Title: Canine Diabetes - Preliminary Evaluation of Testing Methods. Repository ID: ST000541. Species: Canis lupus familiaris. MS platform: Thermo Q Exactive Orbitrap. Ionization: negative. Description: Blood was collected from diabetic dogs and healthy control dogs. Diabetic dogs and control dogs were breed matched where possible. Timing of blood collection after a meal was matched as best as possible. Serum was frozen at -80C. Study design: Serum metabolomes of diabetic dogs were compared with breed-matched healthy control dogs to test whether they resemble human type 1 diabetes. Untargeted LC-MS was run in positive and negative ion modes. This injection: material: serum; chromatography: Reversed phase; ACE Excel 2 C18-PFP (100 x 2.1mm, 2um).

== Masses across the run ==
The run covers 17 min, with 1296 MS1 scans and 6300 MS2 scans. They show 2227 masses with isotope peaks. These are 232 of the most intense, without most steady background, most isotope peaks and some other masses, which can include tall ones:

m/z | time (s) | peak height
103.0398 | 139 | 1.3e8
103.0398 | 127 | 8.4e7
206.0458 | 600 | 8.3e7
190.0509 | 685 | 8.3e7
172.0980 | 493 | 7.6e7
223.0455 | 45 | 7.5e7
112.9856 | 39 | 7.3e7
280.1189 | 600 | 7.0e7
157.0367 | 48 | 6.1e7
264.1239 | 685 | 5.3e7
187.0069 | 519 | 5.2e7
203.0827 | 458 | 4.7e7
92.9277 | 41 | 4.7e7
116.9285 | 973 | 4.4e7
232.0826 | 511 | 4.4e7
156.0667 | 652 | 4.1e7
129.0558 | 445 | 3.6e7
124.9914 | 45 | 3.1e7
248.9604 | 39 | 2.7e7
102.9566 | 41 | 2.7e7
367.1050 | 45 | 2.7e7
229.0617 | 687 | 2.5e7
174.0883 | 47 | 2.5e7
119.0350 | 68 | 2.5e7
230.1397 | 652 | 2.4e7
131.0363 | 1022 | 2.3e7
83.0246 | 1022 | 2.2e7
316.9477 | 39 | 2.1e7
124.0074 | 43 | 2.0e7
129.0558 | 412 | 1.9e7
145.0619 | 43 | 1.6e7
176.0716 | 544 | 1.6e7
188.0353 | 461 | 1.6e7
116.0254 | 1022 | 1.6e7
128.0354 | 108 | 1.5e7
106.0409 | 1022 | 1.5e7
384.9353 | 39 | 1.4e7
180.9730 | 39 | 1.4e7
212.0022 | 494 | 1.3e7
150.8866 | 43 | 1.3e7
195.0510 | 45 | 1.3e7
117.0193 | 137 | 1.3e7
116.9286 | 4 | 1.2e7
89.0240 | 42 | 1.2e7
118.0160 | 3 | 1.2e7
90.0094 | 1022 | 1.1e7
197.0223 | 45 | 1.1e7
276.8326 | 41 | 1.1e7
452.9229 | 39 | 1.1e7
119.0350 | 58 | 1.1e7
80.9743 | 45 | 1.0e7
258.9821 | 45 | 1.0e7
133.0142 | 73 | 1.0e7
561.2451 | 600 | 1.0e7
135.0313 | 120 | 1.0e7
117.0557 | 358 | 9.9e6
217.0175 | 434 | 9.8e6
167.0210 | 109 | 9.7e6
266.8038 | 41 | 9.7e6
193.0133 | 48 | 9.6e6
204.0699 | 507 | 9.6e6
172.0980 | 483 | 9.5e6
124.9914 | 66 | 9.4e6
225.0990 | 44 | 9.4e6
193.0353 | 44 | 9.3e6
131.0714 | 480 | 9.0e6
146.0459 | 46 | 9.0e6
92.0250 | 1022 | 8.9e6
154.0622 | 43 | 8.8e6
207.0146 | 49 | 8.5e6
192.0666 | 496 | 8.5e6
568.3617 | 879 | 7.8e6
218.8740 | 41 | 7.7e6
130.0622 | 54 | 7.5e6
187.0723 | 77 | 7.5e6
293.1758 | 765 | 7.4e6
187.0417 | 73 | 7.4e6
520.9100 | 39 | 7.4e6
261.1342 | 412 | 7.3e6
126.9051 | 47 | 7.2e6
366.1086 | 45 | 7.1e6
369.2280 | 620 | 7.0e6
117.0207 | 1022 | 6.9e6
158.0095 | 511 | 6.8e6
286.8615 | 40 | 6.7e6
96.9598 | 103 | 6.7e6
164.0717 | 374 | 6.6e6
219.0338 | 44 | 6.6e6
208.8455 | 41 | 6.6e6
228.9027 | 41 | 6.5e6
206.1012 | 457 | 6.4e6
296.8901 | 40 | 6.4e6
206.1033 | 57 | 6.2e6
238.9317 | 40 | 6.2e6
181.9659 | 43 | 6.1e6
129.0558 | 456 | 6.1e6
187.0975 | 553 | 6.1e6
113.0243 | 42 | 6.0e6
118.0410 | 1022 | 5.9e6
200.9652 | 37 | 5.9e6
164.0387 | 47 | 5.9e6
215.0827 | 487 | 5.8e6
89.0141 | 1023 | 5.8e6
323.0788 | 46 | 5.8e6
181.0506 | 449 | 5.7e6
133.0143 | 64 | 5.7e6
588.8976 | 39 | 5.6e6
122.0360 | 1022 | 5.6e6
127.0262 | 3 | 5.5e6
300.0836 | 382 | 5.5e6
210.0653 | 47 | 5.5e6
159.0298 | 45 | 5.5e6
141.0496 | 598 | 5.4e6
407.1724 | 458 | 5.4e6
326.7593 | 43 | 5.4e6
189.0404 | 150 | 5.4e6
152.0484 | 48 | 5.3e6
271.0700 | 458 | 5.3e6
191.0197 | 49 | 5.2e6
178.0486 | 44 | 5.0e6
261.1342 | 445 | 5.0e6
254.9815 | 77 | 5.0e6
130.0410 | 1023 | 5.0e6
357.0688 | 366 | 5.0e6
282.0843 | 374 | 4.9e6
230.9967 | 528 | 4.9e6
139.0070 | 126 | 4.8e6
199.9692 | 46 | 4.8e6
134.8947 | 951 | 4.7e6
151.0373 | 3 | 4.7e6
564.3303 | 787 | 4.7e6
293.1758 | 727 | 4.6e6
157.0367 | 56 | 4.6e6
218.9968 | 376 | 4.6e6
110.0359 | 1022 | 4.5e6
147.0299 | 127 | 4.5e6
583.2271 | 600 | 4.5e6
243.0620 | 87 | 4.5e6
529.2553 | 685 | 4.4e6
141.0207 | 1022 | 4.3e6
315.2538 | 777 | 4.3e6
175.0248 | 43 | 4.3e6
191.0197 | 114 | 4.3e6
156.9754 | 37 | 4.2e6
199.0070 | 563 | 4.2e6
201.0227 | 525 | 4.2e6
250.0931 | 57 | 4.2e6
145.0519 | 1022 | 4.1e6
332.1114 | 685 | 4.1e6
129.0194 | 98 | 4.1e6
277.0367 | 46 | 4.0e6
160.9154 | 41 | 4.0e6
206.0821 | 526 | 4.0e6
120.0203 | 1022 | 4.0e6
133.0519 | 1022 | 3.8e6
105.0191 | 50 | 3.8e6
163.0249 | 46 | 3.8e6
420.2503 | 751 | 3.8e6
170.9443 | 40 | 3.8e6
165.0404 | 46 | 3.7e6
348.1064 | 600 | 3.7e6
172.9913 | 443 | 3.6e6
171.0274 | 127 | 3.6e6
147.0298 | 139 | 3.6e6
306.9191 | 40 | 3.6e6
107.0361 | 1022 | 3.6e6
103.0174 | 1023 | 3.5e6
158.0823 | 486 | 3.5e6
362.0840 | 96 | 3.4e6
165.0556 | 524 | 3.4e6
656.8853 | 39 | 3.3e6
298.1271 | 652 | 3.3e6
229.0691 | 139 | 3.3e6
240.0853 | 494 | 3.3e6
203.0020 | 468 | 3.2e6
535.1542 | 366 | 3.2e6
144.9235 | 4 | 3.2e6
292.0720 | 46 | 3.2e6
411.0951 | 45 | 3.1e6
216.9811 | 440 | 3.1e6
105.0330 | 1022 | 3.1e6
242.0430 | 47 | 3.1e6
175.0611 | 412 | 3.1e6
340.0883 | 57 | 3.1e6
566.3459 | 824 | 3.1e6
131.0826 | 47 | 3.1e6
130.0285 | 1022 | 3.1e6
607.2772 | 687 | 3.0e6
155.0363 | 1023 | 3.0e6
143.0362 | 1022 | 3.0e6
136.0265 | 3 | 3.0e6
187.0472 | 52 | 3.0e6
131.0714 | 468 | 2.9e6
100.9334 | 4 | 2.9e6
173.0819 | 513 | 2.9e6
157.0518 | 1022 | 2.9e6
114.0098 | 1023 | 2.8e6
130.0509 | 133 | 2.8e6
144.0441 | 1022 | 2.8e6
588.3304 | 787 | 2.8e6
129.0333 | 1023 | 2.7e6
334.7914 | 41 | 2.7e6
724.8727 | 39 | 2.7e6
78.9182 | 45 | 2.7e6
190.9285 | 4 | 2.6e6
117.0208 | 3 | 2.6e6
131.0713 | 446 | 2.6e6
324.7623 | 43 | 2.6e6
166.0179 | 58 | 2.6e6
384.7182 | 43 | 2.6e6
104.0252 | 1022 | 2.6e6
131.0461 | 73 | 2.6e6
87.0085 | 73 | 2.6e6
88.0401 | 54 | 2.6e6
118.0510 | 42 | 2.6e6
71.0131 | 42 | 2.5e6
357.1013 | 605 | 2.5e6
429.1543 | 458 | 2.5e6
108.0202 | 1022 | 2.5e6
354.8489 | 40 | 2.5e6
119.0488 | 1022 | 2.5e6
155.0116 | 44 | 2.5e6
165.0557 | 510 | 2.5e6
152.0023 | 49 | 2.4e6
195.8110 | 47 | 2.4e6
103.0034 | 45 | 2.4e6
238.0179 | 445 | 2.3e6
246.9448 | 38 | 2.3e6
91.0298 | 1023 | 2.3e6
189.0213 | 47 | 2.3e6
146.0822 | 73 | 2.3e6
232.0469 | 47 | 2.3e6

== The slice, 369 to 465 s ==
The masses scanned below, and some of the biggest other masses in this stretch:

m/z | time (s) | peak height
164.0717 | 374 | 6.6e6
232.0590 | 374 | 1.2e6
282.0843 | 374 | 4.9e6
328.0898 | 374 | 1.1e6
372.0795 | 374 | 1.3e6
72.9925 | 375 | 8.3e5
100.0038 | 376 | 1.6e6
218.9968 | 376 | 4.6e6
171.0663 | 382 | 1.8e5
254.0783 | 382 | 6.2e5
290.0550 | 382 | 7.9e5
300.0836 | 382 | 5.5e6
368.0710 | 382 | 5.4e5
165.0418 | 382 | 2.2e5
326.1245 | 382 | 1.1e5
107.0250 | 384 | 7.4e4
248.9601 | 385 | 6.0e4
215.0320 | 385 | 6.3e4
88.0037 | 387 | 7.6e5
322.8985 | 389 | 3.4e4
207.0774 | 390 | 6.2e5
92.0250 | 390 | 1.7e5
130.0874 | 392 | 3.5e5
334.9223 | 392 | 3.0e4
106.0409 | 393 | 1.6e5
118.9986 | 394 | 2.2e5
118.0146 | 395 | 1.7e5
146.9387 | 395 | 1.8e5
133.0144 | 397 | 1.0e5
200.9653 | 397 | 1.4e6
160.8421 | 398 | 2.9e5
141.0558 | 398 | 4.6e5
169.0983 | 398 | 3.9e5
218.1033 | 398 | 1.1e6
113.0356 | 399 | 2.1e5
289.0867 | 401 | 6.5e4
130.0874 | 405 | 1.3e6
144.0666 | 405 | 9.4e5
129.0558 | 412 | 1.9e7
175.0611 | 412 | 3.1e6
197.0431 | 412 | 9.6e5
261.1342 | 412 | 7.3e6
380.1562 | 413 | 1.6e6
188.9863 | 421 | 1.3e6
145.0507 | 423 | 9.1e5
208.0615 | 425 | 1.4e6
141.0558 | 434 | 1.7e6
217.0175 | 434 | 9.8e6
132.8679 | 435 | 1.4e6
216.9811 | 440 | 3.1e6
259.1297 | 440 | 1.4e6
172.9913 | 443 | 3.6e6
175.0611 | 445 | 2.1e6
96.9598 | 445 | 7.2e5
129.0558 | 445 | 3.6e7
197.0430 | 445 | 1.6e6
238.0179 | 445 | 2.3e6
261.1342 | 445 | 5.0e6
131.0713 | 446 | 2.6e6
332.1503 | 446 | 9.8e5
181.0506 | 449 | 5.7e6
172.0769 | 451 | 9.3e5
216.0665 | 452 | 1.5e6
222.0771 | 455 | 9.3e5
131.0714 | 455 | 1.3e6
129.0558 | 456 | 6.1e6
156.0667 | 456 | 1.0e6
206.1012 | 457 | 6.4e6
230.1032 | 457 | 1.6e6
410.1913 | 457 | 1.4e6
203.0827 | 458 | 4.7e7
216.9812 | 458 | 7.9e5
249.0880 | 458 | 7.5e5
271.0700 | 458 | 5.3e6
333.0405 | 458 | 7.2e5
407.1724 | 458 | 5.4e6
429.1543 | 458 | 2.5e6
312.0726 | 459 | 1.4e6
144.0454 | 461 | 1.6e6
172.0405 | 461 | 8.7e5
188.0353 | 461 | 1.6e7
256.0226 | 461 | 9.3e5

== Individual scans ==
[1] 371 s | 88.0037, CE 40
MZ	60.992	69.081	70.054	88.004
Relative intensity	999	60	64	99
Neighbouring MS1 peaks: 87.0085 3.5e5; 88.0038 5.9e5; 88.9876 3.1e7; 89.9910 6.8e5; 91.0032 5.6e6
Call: Neutral losses: HCN to 60.992. Ion formula probably C2H2NO3-. (p = 0.62).
Chance of each structure for C2H3NO3 [M-H]-: 0.41 Oxamic acid, NC(=O)C(=O)O; 0.59 not listed

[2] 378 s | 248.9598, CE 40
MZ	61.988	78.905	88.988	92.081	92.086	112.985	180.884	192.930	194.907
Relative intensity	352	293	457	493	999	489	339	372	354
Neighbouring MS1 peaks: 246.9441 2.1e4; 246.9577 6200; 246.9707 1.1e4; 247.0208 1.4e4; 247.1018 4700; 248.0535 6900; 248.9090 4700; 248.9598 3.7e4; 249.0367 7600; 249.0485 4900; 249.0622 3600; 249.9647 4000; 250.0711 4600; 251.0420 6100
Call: Reads as inorganic or metal-containing ion. (p = 0.65)

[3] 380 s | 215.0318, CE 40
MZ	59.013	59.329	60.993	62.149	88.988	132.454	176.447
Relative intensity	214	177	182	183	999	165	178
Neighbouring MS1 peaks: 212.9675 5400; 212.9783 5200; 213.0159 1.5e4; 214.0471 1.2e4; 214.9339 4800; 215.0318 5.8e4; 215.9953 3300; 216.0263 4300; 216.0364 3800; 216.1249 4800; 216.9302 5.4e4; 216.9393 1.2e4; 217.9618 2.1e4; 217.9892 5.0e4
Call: Reads as inorganic or metal-containing ion. This scan alone may not settle the call. (p = 0.78)

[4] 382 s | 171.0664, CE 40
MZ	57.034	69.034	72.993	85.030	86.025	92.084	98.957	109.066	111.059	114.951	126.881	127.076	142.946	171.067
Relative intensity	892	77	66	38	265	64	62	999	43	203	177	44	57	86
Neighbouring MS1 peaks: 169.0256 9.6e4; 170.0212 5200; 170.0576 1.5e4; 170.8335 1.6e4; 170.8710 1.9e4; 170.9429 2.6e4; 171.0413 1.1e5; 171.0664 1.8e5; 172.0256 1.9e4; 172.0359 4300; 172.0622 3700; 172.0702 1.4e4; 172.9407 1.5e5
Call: Assigned product ions: 109.066 C7H9O-, 57.034 C3H5O-. Ion C8H11O4-, likely [M-H]- of C8H12O4; structure open. (p = 0.79)

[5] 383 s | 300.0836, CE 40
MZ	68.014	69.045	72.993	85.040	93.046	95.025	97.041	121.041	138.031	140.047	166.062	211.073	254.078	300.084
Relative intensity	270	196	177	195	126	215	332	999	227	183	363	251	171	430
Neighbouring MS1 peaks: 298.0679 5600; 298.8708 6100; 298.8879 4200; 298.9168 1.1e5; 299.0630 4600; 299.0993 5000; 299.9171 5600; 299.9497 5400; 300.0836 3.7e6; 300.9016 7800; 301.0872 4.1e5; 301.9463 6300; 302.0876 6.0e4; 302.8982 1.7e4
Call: Assigned ions: 211.073 C9H11N2O4-, 166.062 C7H8N3O2-, 138.031 C5H4N3O2-, 121.041 C6H5N2O-, 97.041 C4H5N2O-, 68.014 C3H2NO-. The ion is C11H14N3O7-. (p = 0.97)

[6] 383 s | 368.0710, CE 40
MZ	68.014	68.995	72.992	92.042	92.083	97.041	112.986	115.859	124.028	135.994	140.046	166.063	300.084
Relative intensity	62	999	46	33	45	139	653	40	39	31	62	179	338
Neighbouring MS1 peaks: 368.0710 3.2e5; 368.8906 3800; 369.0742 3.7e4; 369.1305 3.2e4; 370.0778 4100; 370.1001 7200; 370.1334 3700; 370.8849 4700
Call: Appears at about the same time as scan 5, and together they fit one molecule, C10H13N3O5, as [M+HCOO]- there and [M+HCOO+HCOONa]- here. From this scan alone: Tentatively 5-Formyl-deoxycytidine, Nc1nc(=O)n(C2CC(O)C(CO)O2)cc1C=O (C10H13N3O5, [M+CF3COO]-). This ion alone may not settle the call. (p = 0.63)

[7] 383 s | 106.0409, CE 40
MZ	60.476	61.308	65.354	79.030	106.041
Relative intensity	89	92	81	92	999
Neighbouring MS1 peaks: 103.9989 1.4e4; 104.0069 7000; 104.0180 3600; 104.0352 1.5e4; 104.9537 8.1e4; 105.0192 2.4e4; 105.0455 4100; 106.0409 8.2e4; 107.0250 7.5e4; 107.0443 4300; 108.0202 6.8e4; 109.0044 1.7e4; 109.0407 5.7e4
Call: Neutral losses: HCN to 79.030. The ion is C5H4N3-. This scan alone may not settle the call.

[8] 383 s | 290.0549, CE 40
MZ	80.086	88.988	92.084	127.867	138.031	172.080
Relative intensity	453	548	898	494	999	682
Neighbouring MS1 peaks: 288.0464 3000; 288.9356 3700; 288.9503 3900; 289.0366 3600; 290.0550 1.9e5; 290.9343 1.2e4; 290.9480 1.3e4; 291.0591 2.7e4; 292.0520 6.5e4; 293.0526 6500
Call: Elutes with scan 6, and the two masses fit one molecule, C10H13N3O5, as [M+CF3COO]- there and [M+Cl]- here. Tentatively 5-Formyl-deoxycytidine, Nc1nc(=O)n(C2CC(O)C(CO)O2)cc1C=O (C10H13N3O5, [M+Cl]-). This ion alone may not settle the call. (p = 0.63)

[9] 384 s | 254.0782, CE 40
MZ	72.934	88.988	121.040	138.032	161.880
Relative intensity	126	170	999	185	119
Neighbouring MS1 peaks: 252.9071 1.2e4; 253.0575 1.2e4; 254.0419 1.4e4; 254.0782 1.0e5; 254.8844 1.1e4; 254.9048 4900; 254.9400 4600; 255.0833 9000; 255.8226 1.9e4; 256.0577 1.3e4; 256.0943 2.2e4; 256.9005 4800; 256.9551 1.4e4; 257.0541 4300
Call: Appears at about the same time as scan 6, and together they fit one molecule, C10H13N3O5, as [M+CF3COO]- there and [M-H]- here. Fragments: 138.032 C5H4N3O2-, 121.040 C6H5N2O-, 88.988 C2HO4-. Tentatively 5-Formyl-deoxycytidine, Nc1nc(=O)n(C2CC(O)C(CO)O2)cc1C=O (C10H13N3O5, [M-H]-). (p = 0.68).
Chance of each structure for C10H13N3O5 [M-H]-: 0.68 5-Formyl-deoxycytidine, Nc1nc(=O)n(C2CC(O)C(CO)O2)cc1C=O; 0.32 not listed

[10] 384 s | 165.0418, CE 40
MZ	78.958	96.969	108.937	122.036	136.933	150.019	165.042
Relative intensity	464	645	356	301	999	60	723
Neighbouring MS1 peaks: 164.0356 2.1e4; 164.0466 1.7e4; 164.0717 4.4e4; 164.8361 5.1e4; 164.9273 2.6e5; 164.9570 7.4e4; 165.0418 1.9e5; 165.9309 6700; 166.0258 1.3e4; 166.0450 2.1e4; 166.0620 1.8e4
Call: Neutral losses: HNCO to 122.036. The ion is C6H5N4O2-. Much of the strong signal is not assigned to this ion. The spectrum may be mixed.

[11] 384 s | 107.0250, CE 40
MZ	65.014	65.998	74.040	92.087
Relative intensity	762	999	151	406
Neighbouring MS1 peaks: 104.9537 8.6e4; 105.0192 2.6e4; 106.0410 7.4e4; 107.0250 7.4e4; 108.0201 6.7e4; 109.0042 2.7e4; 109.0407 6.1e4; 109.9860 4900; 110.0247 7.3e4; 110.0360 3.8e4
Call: Peaks explained: 65.998 C3NO-, 65.014 C3HN2-. Ion C5H3N2O-, likely [M-H]- of C5H4N2O; structure open. (p = 0.95)

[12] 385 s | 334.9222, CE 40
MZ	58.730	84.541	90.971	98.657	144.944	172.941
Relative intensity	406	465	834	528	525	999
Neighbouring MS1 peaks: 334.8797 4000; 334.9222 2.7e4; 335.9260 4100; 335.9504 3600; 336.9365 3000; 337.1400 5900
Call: Reads as inorganic or metal-containing ion. (p = 0.80)

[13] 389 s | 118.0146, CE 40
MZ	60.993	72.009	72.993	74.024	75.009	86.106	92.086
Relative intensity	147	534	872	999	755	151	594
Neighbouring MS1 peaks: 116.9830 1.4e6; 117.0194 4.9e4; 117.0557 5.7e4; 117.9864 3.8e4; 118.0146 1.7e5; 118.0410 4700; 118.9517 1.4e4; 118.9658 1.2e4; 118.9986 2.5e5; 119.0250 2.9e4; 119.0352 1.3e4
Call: Assigned ions: 74.024 C2H4NO2-, 72.993 C2HO3-. The ion is C3H4NO4-. (p = 1.00)

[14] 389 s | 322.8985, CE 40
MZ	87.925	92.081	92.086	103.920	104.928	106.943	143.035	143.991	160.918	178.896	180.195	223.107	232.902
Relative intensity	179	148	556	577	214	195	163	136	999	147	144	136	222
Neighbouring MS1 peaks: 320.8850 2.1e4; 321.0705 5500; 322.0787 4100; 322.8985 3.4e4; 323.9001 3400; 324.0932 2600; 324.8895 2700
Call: Reads as inorganic or metal-containing ion. (p = 0.80)

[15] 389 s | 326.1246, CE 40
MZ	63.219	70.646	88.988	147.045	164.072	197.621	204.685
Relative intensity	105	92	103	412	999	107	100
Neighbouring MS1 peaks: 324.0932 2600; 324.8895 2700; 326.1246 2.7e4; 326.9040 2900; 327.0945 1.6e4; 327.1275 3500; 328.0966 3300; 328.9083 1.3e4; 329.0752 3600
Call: Neutral losses: C6H10O5 to 164.072. Fragment formulas: 164.072 C9H10NO2-, 147.045 C9H7O2-, 88.988 C2HO4-. Ion C15H20NO7-, likely [M-H]- of C15H21NO7; structure open. (p = 0.79).
Chance of each structure for C15H21NO7 [M-H]-: 0.15 OCC(=Cc1ccc(O)cc1)NC1OC(CO)C(O)C(O)C1O; 0.03 O=c1cc2c(c(OC3OC(CO)C(O)C(O)C3O)[nH]1)CCCC2; 0.03 O=c1[nH]c(OC2OC(CO)C(O)C(O)C2O)cc2c1CCCC2; 0.79 not listed

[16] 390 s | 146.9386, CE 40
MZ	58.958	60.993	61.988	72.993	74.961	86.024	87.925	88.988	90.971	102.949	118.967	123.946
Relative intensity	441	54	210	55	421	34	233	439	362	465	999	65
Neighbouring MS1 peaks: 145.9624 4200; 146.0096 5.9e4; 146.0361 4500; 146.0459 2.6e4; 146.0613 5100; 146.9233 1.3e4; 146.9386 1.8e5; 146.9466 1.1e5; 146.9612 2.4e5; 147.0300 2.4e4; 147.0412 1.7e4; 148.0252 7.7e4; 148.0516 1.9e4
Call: Reads as inorganic or metal-containing ion. (p = 0.80) The spectrum may be mixed.

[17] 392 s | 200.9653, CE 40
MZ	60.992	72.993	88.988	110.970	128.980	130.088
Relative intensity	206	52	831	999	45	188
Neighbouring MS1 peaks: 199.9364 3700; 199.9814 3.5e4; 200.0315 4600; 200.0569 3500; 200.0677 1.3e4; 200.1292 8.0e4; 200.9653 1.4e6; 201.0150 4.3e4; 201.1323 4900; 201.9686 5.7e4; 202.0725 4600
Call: Reads as inorganic or metal-containing ion. (p = 0.80)

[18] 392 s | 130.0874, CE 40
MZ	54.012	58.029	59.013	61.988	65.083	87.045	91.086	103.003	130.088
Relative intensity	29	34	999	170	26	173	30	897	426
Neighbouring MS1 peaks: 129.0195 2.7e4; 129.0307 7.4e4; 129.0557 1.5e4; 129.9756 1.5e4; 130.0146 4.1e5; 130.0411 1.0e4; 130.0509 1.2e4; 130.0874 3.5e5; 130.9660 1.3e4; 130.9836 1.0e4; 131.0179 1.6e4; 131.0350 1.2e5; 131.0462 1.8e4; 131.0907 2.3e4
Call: Assigned ions: 87.045 C4H7O2-, 59.013 C2H3O2-. The ion is C6H12NO2-. (p = 1.00)

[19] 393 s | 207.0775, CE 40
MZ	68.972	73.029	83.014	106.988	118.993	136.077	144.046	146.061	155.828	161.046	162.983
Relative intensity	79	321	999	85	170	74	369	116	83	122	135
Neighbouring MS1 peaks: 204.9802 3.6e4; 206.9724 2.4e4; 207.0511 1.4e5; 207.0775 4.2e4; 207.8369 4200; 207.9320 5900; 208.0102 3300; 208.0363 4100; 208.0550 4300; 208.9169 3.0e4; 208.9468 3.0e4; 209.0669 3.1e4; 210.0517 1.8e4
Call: Assigned product ions: 144.046 C9H6NO-, 83.014 C4H3O2-, 73.029 C3H5O2-. Ion C10H11N2O3-, likely [M-H]- of C10H12N2O3; structure open. (p = 0.95).
Chance of each structure for C10H12N2O3 [M-H]-: 0.20 Kynurenine, Nc1ccccc1C(=O)CC(N)C(=O)O; 0.80 not listed

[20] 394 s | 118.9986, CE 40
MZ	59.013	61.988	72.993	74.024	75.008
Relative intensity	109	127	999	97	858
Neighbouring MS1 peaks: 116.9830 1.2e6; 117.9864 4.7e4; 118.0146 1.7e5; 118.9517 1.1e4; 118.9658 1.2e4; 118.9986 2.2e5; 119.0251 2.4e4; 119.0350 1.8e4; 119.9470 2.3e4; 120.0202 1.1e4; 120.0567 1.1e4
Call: Fragment formulas: 75.008 C2H3O3-, 72.993 C2HO3-. The ion is C3H3O5-. (p = 1.00)

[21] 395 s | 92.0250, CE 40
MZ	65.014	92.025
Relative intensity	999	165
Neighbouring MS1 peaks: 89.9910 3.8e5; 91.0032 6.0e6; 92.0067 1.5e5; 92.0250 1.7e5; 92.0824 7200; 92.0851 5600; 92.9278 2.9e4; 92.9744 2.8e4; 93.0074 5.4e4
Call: Neutral losses: HCN to 65.014. Ion C4H2N3-, likely [M-H]- of C4H3N3; structure open. This scan alone may not settle the call. (p = 0.91).
Chance of each structure for C4H3N3 [M-H]-: 0.43 2-(aminomethylidene)propanedinitrile, N#CC(C#N)=CN; 0.04 2-aminobut-2-enedinitrile, N#CC=C(N)C#N; 0.03 1H-pyrazole-4-carbonitrile, N#Cc1cn[nH]c1; 0.50 not listed

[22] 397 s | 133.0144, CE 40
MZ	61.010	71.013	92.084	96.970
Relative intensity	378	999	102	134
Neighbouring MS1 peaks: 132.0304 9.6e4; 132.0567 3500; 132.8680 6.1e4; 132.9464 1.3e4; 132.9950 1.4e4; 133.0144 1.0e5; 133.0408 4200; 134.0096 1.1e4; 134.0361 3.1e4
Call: The ion is C4H5O5-. (p = 1.00)

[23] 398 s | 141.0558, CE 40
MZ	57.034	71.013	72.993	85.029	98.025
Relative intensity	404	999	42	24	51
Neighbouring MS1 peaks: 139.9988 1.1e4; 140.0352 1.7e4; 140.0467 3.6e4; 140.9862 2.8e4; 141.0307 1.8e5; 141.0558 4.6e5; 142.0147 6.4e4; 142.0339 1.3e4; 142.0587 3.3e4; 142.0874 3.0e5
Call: Fragment formulas: 72.993 C2HO3-, 71.013 C3H3O2-, 57.034 C3H5O-. Ion C7H9O3-, likely [M-H]- of C7H10O3; structure open. (p = 0.91)

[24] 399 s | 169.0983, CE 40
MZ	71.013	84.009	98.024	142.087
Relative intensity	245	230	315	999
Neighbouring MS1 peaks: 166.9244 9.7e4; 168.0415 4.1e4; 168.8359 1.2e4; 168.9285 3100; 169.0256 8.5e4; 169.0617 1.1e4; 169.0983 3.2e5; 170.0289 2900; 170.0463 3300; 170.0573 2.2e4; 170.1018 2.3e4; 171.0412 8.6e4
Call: Peaks explained: 142.087 C7H12NO2-, 98.024 C4H4NO2-, 84.009 C3H2NO2-, 71.013 C3H3O2-. Ion C8H13N2O2-, likely [M-H]- of C8H14N2O2; structure open. (p = 0.91)

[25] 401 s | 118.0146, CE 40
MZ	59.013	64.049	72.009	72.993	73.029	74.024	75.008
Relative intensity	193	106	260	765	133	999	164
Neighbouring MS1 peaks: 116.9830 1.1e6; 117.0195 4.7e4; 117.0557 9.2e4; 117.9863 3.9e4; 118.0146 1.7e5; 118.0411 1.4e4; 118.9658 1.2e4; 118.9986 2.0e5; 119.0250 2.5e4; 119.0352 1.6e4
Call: Assigned ions: 74.024 C2H4NO2-, 72.993 C2HO3-. The ion is C3H4NO4-. (p = 1.00)

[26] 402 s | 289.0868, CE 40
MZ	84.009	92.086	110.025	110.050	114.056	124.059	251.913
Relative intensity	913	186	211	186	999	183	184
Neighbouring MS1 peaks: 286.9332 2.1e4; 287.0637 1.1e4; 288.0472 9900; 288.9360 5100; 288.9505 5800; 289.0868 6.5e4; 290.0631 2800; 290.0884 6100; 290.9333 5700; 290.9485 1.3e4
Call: No annotation.

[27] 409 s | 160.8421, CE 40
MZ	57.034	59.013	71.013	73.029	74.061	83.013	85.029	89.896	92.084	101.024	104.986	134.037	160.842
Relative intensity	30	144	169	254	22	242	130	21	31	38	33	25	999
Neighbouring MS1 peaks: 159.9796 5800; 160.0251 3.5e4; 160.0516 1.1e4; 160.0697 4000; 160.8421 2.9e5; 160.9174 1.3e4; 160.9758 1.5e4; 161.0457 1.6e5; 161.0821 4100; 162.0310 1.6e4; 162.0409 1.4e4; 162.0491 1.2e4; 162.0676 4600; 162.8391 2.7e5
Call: Not annotated.

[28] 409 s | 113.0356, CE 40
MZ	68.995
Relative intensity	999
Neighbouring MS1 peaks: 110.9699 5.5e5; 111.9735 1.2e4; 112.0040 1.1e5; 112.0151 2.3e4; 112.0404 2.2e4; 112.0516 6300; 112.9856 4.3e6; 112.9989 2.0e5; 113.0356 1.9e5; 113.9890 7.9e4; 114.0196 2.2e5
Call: Ion formula probably C4H5N2O2-. This scan alone may not settle the call. Much of the strong signal is not assigned to this ion. The spectrum may be mixed.

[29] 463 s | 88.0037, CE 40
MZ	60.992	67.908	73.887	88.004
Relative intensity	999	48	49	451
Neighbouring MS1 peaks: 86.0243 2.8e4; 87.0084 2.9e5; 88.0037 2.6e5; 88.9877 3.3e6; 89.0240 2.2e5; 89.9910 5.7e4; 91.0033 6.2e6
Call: Neutral losses: HCN to 60.992. Ion formula probably C2H2NO3-. (p = 0.63).
Chance of each structure for C2H3NO3 [M-H]-: 0.41 Oxamic acid, NC(=O)C(=O)O; 0.59 not listed

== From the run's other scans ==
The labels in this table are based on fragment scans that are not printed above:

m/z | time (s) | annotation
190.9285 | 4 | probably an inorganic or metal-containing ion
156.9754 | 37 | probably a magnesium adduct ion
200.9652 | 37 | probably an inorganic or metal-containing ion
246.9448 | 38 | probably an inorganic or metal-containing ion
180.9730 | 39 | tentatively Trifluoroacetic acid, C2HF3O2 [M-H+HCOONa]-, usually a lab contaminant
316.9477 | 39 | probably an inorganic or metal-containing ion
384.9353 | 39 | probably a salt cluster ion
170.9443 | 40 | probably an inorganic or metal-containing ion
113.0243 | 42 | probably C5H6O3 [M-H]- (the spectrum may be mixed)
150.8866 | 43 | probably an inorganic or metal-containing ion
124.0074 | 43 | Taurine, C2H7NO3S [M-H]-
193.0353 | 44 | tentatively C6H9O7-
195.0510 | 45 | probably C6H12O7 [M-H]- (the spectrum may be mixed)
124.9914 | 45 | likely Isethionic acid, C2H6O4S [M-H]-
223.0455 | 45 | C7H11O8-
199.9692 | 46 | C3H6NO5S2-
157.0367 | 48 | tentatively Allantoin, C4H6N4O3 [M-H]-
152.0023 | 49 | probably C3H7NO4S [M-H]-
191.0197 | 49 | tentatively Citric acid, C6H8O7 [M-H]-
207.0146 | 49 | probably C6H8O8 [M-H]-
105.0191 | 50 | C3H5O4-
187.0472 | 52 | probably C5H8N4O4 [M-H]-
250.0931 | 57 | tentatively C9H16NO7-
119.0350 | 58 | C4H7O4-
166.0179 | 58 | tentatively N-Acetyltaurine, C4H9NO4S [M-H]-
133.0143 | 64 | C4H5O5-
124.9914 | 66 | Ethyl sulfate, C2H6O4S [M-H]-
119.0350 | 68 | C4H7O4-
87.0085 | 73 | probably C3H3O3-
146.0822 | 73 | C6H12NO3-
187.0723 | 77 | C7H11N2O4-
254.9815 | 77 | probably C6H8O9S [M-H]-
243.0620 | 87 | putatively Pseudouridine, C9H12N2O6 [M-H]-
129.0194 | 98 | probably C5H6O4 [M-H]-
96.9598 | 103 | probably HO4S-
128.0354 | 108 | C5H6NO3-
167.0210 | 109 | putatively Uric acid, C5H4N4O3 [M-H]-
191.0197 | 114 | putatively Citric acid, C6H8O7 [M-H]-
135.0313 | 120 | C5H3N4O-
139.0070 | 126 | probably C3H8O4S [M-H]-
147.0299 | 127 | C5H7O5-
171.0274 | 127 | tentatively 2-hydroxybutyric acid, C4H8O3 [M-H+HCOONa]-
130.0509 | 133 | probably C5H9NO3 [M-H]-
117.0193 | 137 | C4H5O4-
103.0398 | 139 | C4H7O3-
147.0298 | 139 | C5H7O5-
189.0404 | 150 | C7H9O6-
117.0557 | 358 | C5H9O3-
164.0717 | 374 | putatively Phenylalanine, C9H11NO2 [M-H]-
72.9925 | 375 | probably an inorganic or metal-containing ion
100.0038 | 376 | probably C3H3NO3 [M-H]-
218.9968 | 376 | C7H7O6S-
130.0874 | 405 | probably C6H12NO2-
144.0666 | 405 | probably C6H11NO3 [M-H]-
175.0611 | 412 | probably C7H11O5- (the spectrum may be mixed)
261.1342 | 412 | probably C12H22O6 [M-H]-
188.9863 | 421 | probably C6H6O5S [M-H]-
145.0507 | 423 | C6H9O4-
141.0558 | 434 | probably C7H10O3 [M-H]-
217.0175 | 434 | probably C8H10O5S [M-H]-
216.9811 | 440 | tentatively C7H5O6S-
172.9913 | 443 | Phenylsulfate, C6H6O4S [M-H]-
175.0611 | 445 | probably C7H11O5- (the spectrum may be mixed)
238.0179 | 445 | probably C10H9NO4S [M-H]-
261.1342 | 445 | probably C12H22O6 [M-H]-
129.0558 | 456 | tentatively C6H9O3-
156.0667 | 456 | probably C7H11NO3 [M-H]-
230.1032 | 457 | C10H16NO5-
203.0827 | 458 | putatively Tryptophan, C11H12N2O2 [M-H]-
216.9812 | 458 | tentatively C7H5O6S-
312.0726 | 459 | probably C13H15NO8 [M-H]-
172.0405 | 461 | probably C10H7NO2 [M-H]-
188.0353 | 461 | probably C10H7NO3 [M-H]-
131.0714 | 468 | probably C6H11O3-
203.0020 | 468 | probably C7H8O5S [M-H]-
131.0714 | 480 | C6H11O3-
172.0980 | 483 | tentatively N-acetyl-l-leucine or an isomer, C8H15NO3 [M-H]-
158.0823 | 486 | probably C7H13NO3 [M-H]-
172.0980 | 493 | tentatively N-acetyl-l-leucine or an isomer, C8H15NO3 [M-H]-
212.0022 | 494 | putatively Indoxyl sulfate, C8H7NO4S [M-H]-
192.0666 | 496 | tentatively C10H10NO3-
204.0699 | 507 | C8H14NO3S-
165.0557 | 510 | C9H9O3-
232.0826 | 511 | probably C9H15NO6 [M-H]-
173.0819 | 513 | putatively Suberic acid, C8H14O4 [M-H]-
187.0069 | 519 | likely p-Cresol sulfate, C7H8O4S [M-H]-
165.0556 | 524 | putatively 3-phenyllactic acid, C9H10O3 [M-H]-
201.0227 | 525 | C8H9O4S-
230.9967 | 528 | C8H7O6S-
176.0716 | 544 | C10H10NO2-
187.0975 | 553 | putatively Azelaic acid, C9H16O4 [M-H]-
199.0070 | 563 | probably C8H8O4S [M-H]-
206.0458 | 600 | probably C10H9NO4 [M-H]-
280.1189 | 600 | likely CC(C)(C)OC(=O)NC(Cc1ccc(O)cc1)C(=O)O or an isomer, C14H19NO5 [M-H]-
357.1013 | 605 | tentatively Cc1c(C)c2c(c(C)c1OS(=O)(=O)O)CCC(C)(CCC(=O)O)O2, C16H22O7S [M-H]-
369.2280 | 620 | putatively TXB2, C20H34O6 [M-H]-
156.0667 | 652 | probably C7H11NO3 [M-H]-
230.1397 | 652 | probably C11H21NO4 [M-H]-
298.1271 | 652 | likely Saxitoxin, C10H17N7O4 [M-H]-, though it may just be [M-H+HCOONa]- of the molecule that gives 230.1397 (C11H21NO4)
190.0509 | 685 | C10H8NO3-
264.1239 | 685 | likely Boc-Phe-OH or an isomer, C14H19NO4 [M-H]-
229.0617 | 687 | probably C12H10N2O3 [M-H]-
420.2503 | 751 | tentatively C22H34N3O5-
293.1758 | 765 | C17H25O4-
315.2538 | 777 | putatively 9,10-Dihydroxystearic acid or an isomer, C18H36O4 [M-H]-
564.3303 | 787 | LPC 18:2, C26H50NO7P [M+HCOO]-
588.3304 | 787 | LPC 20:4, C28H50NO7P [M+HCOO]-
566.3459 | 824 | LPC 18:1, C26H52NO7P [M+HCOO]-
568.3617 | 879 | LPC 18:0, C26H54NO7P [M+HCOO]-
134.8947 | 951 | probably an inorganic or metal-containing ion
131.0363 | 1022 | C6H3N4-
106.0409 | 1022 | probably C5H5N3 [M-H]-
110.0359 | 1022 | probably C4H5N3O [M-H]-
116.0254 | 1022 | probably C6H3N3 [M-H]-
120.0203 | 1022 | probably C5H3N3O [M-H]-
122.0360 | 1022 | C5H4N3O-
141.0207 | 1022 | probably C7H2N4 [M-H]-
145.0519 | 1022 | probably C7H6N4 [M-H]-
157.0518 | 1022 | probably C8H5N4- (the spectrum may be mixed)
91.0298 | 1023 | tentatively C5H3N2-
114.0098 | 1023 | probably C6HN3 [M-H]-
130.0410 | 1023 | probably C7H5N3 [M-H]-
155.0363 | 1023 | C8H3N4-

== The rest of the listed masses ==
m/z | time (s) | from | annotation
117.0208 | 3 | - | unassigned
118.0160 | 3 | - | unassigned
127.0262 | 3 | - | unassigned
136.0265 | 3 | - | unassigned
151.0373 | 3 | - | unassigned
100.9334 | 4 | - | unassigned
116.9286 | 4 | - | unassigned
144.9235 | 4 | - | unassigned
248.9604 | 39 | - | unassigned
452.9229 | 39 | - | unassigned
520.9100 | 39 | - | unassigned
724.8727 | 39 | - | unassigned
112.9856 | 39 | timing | probably [M-H]- of the molecule that gives 180.9730 (tentatively Trifluoroacetic acid), usually a lab contaminant
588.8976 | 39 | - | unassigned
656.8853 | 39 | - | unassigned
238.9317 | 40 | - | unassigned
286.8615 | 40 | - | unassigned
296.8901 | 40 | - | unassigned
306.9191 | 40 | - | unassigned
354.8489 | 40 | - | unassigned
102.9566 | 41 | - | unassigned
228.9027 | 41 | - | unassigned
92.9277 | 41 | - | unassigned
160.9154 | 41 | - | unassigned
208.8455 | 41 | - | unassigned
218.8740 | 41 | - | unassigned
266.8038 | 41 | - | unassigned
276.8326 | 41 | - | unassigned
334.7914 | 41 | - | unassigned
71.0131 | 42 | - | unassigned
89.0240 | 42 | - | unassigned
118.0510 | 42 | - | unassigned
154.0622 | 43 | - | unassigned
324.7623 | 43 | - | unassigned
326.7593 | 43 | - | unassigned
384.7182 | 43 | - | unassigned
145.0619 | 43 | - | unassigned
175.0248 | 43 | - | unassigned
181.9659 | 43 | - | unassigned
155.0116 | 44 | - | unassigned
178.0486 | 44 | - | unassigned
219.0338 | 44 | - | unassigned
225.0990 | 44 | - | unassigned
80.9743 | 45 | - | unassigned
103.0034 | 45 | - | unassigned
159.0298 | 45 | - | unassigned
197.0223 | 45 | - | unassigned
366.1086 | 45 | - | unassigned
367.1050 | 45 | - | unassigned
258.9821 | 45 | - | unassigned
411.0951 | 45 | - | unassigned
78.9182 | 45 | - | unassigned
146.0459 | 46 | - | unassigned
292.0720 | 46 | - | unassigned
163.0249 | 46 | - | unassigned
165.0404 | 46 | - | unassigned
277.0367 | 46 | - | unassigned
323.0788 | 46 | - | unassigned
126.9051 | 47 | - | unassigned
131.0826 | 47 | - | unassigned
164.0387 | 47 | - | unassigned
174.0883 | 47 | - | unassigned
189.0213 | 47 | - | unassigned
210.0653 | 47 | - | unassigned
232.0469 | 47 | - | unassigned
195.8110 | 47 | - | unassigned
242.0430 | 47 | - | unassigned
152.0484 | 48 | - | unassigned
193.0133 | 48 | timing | probably [M+Cl]- of the molecule that gives 157.0367 (tentatively Allantoin)
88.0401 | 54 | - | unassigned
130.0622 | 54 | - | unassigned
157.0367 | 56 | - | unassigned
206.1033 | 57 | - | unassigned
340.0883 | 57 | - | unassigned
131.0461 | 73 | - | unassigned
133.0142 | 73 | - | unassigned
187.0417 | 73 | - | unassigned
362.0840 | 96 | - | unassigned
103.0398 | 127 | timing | probably [M-H]- of the molecule that gives 171.0274 (tentatively 2-hydroxybutyric acid)
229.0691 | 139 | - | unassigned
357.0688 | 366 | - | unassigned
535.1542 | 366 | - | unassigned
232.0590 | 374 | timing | probably [M-H+HCOONa]- of the molecule that gives 164.0717 (putatively Phenylalanine)
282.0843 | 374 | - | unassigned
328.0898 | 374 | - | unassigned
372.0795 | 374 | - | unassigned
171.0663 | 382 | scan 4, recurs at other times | probably C8H12O4 [M-H]- (perhaps background, or a peak's tail)
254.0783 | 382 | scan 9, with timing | probably [M-H]- of the molecule that gives 290.0550 (tentatively 5-Formyl-deoxycytidine)
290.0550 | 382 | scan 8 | tentatively 5-Formyl-deoxycytidine, C10H13N3O5 [M+Cl]-
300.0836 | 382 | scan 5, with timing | probably [M+HCOO]- of the molecule that gives 290.0550 (tentatively 5-Formyl-deoxycytidine)
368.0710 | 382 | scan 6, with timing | probably [M+CF3COO]- of the molecule that gives 290.0550 (tentatively 5-Formyl-deoxycytidine)
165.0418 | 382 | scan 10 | probably C6H5N4O2- (the spectrum may be mixed)
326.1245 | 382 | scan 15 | probably C15H21NO7 [M-H]-
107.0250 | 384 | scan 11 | probably C5H4N2O [M-H]-
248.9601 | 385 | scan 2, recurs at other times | probably an inorganic or metal-containing ion (perhaps background, or a peak's tail)
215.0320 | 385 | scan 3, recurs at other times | probably an inorganic or metal-containing ion (perhaps background, or a peak's tail)
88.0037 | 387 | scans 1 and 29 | tentatively C2H2NO3-
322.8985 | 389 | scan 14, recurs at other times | probably an inorganic or metal-containing ion (perhaps background, or a peak's tail)
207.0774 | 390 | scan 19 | probably C10H12N2O3 [M-H]-
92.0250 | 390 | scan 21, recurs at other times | probably C4H3N3 [M-H]- (perhaps background, or a peak's tail)
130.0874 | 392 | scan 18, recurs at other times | C6H12NO2- (perhaps background, or a peak's tail)
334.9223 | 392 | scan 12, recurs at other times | probably an inorganic or metal-containing ion (perhaps background, or a peak's tail)
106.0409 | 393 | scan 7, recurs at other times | probably C5H4N3- (perhaps background, or a peak's tail)
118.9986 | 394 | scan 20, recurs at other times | C3H3O5- (perhaps background, or a peak's tail)
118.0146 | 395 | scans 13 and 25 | C3H4NO4-
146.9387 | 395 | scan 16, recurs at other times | probably an inorganic or metal-containing ion (perhaps background, or a peak's tail)
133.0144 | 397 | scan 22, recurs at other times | C4H5O5- (perhaps background, or a peak's tail)
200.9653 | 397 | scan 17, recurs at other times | probably an inorganic or metal-containing ion (perhaps background, or a peak's tail)
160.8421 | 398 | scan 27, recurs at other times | unassigned (perhaps background, or a peak's tail)
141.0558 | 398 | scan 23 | probably C7H10O3 [M-H]-
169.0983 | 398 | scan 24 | probably C8H14N2O2 [M-H]-
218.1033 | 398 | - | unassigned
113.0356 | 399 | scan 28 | tentatively C4H5N2O2- (the spectrum may be mixed)
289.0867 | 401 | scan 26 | unassigned
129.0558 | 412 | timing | probably [M-H]- of the molecule that gives 175.0611 (C6H10O3)
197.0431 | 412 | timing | probably [M-H+HCOONa]- of the molecule that gives 175.0611 (C6H10O3)
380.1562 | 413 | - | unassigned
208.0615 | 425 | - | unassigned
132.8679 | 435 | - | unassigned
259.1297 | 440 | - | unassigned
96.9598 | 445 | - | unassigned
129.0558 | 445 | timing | probably [M-H]- of the molecule that gives 175.0611 (C6H10O3)
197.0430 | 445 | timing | probably [M-H+HCOONa]- of the molecule that gives 175.0611 (C6H10O3)
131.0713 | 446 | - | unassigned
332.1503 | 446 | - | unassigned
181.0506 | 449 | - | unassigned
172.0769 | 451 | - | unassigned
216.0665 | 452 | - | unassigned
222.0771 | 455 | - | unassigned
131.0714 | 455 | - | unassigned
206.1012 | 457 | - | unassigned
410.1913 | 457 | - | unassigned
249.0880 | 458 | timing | probably [M+HCOO]- of the molecule that gives 203.0827 (putatively Tryptophan)
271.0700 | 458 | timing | probably [M-H+HCOONa]- of the molecule that gives 203.0827 (putatively Tryptophan)
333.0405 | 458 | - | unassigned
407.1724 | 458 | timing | probably [2M-H]- of the molecule that gives 203.0827 (putatively Tryptophan)
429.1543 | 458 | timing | probably [2M+Na-2H]- of the molecule that gives 203.0827 (putatively Tryptophan)
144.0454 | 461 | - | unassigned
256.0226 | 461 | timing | probably [M-H+HCOONa]- of the molecule that gives 188.0353 (C10H7NO3)
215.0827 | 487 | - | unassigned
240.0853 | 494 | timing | probably [M-H+HCOONa]- of the molecule that gives 172.0980 (tentatively N-acetyl-l-leucine or an isomer)
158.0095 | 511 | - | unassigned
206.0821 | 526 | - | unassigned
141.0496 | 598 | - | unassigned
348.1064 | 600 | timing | probably [M-H+HCOONa]- of the molecule that gives 280.1189 (likely CC(C)(C)OC(=O)NC(Cc1ccc(O)cc1)C(=O)O or an isomer)
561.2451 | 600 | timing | probably [2M-H]- of the molecule that gives 280.1189 (likely CC(C)(C)OC(=O)NC(Cc1ccc(O)cc1)C(=O)O or an isomer)
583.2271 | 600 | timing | probably [2M+Na-2H]- of the molecule that gives 280.1189 (likely CC(C)(C)OC(=O)NC(Cc1ccc(O)cc1)C(=O)O or an isomer)
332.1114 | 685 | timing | probably [M-H+HCOONa]- of the molecule that gives 264.1239 (likely Boc-Phe-OH or an isomer)
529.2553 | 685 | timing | probably [2M-H]- of the molecule that gives 264.1239 (likely Boc-Phe-OH or an isomer)
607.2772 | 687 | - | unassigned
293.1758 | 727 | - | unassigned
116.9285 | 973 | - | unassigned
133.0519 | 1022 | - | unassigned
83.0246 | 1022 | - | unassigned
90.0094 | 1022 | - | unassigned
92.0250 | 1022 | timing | probably [M-H-H2O]- of the molecule that gives 110.0359 (C4H5N3O)
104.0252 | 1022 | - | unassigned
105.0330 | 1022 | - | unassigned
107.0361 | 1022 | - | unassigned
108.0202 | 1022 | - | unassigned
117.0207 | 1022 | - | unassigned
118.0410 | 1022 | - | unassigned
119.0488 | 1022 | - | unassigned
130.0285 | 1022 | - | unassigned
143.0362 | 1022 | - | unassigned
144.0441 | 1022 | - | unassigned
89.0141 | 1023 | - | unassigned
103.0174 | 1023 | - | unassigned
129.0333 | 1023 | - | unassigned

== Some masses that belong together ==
- At 39 s, 2 masses probably come from one molecule, tentatively Trifluoroacetic acid (C2HF3O2), usually a lab contaminant: 180.9730 [M-H+HCOONa]- and 112.9856 [M-H]-.
- At 48 s, 2 masses probably come from one molecule, tentatively Allantoin (C4H6N4O3): 157.0367 [M-H]- and 193.0133 [M+Cl]-.
- At 127 s, 2 masses probably come from one molecule, tentatively 2-hydroxybutyric acid (C4H8O3): 171.0274 [M-H+HCOONa]- and 103.0398 [M-H]-.
- At 374 s, 2 masses probably come from one molecule, putatively Phenylalanine (C9H11NO2): 164.0717 [M-H]- and 232.0590 [M-H+HCOONa]-.
- At 382 s, 4 masses probably come from one molecule, tentatively 5-Formyl-deoxycytidine (C10H13N3O5): 290.0550 [M+Cl]-, 254.0783 [M-H]-, 300.0836 [M+HCOO]- and 368.0710 [M+CF3COO]-.
- At 412 s, 3 masses probably come from one molecule, C6H10O3: 175.0611 [M+HCOO]-, 129.0558 [M-H]- and 197.0431 [M-H+HCOONa]-.
- At 445 s, 3 masses probably come from one molecule, C6H10O3: 175.0611 [M+HCOO]-, 129.0558 [M-H]- and 197.0430 [M-H+HCOONa]-.
- At 458 s, 5 masses probably come from one molecule, putatively Tryptophan (C11H12N2O2): 203.0827 [M-H]-, 249.0880 [M+HCOO]-, 271.0700 [M-H+HCOONa]-, 407.1724 [2M-H]- and 429.1543 [2M+Na-2H]-.
- At 461 s, 2 masses probably come from one molecule, C10H7NO3: 188.0353 [M-H]- and 256.0226 [M-H+HCOONa]-.
- At 493 s, 2 masses probably come from one molecule, tentatively N-acetyl-l-leucine or an isomer (C8H15NO3): 172.0980 [M-H]- and 240.0853 [M-H+HCOONa]-.
- At 600 s, 4 masses probably come from one molecule, likely CC(C)(C)OC(=O)NC(Cc1ccc(O)cc1)C(=O)O or an isomer (C14H19NO5): 280.1189 [M-H]-, 348.1064 [M-H+HCOONa]-, 561.2451 [2M-H]- and 583.2271 [2M+Na-2H]-.
- At 685 s, 3 masses probably come from one molecule, likely Boc-Phe-OH or an isomer (C14H19NO4): 264.1239 [M-H]-, 332.1114 [M-H+HCOONa]- and 529.2553 [2M-H]-.
- At 1022 s, 2 masses probably come from one molecule, C4H5N3O: 110.0359 [M-H]- and 92.0250 [M-H-H2O]-.